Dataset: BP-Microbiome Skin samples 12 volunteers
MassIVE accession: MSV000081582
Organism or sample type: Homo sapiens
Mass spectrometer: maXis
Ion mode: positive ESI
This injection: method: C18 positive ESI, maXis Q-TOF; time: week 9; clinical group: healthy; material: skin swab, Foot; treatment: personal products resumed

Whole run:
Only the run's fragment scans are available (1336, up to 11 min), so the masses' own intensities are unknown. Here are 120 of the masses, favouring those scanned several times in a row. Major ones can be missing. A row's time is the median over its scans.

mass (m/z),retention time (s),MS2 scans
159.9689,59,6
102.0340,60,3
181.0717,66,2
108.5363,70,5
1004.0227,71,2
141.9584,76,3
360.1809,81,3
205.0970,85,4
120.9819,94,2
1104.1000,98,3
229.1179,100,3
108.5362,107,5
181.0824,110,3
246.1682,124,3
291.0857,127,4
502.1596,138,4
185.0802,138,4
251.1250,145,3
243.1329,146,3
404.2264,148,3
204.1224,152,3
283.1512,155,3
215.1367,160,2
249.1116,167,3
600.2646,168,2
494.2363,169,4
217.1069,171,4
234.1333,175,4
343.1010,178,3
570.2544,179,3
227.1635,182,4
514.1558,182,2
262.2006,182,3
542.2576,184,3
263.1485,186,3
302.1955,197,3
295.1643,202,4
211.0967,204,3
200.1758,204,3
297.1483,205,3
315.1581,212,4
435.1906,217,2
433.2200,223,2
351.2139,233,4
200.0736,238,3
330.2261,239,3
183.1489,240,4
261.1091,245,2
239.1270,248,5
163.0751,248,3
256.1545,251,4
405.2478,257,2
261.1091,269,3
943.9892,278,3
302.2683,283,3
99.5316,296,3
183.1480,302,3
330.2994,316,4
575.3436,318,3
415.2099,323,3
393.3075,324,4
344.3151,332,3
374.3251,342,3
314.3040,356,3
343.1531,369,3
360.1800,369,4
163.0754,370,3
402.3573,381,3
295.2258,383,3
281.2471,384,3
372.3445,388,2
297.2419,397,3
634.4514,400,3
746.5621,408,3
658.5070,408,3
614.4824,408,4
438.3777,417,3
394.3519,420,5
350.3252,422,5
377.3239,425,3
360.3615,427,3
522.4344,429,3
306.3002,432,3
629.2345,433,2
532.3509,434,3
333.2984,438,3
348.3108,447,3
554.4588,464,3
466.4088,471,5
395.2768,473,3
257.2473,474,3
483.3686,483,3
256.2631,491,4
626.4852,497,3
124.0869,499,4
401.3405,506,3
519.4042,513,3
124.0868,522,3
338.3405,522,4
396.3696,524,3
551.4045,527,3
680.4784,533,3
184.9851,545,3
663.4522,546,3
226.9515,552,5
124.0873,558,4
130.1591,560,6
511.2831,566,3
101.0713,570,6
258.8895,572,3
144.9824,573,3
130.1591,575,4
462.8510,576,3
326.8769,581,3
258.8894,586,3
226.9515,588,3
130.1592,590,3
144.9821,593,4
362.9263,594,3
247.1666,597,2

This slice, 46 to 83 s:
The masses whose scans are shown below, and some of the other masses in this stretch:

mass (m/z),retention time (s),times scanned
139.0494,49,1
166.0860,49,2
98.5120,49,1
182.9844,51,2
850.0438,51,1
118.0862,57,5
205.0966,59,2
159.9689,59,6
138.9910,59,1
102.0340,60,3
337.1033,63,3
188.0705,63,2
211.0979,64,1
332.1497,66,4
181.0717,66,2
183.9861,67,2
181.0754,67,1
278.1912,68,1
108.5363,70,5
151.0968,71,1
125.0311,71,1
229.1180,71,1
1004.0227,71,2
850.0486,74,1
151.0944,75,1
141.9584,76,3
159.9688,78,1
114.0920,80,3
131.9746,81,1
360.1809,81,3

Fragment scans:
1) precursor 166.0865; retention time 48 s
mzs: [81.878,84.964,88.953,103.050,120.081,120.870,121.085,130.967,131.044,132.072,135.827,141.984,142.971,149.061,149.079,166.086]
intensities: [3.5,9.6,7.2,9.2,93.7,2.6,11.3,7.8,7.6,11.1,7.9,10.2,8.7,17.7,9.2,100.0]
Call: C9H12NO2+; most likely C9H11NO2 as [M+H]+. No structure assigned.
Candidates for C9H11NO2 [M+H]+, with the chance of each:
- Phenylalanine, NC(Cc1ccccc1)C(=O)O (0.11)
- other (0.89)
Fragment ions:
- 166.086: C9H12NO2+ (precursor)
- 149.061: C9H9O2+ loss of NH3
- 120.081: C8H10N+ loss of CH2O2

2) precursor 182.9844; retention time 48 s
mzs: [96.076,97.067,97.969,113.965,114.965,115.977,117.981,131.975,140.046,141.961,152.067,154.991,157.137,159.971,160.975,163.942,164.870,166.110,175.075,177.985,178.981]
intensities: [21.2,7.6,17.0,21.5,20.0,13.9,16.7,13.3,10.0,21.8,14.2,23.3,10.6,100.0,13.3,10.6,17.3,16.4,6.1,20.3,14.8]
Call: Reads as inorganic or metal-containing ion.

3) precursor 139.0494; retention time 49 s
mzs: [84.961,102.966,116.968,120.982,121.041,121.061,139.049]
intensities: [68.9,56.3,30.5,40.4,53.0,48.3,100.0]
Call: Ion formula C6H7N2O2+; adduct and structure open. This scan alone may not settle the call.

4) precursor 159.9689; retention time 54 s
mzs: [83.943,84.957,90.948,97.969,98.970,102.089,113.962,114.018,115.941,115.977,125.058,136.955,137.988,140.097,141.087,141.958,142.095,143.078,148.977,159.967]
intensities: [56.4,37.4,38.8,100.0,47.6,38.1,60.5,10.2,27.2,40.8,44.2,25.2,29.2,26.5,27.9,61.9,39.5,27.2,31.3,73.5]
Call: Losses from the precursor: H2O to 141.958, CH2O2 to 113.962.

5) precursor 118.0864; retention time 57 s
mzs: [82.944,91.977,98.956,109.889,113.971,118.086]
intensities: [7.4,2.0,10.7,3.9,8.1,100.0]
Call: Best ion formula, uncertain: C5H12NO2+.

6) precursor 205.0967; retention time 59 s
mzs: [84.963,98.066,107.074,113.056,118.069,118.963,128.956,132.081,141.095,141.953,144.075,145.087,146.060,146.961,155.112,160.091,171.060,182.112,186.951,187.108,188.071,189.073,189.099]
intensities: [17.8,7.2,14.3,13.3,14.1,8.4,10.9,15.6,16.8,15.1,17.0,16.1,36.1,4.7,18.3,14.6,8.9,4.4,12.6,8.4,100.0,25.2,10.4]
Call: C11H13N2O2+; most likely C11H12N2O2 as [M+H]+. No structure assigned. Much of the strong signal is not assigned to this ion.

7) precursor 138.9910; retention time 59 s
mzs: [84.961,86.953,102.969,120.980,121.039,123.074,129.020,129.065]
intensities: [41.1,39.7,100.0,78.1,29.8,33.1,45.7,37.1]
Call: Reads as inorganic or metal-containing ion.

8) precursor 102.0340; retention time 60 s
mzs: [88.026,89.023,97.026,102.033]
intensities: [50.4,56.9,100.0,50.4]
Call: Best ion formula, uncertain: C7H4N+. Possibly formed in the source. Much of the strong signal is not assigned to this ion.

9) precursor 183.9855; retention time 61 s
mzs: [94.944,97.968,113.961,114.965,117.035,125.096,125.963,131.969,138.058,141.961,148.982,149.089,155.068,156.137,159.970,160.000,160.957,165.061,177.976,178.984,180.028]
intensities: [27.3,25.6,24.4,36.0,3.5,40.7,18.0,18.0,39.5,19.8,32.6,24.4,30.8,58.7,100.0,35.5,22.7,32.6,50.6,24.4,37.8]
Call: Reads as inorganic or metal-containing ion. This scan alone may not settle the call.

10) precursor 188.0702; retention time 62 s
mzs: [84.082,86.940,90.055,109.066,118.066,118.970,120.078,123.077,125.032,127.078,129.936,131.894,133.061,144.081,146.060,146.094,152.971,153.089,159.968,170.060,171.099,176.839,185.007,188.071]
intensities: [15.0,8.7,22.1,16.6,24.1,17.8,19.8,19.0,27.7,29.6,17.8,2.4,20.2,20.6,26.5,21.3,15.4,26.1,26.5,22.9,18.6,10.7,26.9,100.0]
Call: Appears at about the same time as scan 6, and together they fit one molecule, C11H12N2O2, as [M+H]+ there and [M+H-NH3]+ here. So this ion is probably C11H10NO2+.

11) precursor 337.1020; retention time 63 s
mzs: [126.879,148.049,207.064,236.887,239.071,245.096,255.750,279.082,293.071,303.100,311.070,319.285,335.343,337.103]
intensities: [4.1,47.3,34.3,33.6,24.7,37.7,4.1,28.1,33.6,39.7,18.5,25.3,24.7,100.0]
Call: Best ion formula, uncertain: C18H18NaO5+. Another ion of the same compound would help confirm this.

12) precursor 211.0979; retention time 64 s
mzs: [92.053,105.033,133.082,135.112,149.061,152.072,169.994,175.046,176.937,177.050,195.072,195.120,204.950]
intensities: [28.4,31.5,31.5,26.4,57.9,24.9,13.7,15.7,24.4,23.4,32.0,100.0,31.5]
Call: Ion formula C11H15O4+; adduct and structure open. This scan alone may not settle the call. Much of the strong signal is not assigned to this ion.

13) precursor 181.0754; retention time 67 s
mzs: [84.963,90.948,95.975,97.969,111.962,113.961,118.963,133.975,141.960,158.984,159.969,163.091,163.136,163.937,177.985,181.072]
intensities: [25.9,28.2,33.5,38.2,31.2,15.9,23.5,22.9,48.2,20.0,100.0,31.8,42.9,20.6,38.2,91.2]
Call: Reads as inorganic or metal-containing ion. This scan alone may not settle the call.

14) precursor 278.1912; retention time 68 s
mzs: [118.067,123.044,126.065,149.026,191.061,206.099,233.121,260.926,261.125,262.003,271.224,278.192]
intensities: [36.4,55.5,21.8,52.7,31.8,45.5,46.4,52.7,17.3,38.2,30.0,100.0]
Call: Best ion formula, uncertain: C20H24N+. This scan alone may not settle the call. Much of the strong signal is not assigned to this ion.

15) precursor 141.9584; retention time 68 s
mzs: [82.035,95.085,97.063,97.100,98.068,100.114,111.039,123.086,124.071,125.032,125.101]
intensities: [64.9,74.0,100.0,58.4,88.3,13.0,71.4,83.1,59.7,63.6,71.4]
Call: Unassigned.

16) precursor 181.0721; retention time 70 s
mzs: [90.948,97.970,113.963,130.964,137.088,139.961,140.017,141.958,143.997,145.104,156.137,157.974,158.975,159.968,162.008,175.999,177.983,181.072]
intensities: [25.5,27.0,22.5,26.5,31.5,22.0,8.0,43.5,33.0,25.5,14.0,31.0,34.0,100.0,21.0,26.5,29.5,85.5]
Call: Best ion formula, uncertain: C7H9N4O2+. This spectrum alone may not be enough to confirm it. Much of the strong signal is not assigned to this ion.

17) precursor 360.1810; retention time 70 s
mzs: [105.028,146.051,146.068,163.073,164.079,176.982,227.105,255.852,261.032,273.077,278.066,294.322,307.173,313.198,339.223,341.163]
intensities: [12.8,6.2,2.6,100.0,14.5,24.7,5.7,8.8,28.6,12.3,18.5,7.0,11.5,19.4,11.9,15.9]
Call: Best ion formula, uncertain: C20H26NO5+. This scan alone may not settle the call. Much of the strong signal is not assigned to this ion.

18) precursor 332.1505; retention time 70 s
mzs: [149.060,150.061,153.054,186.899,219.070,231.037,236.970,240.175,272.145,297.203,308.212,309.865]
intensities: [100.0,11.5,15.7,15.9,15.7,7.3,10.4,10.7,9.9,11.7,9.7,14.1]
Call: Best ion formula, uncertain: C18H22NO5+.
Fragment ions:
- 153.054: C8H9O3+ loss of C10H13NO2
- 149.060: C9H9O2+ loss of C9H13NO3

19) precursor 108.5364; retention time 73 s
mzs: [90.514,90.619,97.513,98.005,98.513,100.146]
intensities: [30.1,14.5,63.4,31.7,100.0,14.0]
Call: Reads as inorganic or metal-containing ion. This scan alone may not settle the call.

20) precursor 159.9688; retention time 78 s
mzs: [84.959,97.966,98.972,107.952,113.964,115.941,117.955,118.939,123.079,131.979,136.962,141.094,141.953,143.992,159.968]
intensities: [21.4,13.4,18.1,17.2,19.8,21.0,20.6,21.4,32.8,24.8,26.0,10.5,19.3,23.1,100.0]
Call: Best ion formula, uncertain: C4H2NO4S+. This scan alone may not settle the call. Much of the strong signal is not assigned to this ion.

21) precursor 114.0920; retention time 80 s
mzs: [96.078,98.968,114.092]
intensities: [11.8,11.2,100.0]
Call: Ion formula C6H12NO+; adduct and structure open. This scan alone may not settle the call.

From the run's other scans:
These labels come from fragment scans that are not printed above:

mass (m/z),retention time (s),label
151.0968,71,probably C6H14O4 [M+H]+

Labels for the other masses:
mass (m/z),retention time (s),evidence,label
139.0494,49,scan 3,probably C6H7N2O2+
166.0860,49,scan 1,probably C9H11NO2 [M+H]+
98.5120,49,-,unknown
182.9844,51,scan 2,probably an inorganic or metal-containing ion
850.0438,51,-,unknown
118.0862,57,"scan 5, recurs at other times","tentatively C5H12NO2+ (perhaps background, or a peak's tail)"
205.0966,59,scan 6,probably C11H12N2O2 [M+H]+ (the spectrum may be mixed)
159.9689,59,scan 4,unknown
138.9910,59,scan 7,probably an inorganic or metal-containing ion
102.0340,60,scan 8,tentatively C7H4N+ (the spectrum may be mixed)
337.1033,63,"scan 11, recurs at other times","tentatively C18H18NaO5+ (perhaps background, or a peak's tail)"
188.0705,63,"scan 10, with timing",probably [M+H-NH3]+ of the molecule that gives 205.0966 (C11H12N2O2)
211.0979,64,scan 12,probably C11H15O4+ (the spectrum may be mixed)
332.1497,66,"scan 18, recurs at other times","tentatively C18H22NO5+ (perhaps background, or a peak's tail)"
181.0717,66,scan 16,tentatively C7H9N4O2+ (the spectrum may be mixed)
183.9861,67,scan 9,probably an inorganic or metal-containing ion
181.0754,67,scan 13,probably an inorganic or metal-containing ion
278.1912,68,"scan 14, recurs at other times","tentatively C20H24N+ (the spectrum may be mixed) (perhaps background, or a peak's tail)"
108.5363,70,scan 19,probably an inorganic or metal-containing ion
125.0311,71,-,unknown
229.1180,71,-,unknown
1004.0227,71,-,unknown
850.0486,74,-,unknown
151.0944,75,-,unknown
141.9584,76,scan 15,unknown
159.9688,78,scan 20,tentatively C4H2NO4S+ (the spectrum may be mixed)
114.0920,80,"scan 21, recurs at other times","probably C6H12NO+ (perhaps background, or a peak's tail)"
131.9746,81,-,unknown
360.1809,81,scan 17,tentatively C20H26NO5+ (the spectrum may be mixed)

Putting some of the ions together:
- At 59 s, 2 masses probably come from one molecule, C11H12N2O2: 205.0966 [M+H]+ and 188.0705 [M+H-NH3]+.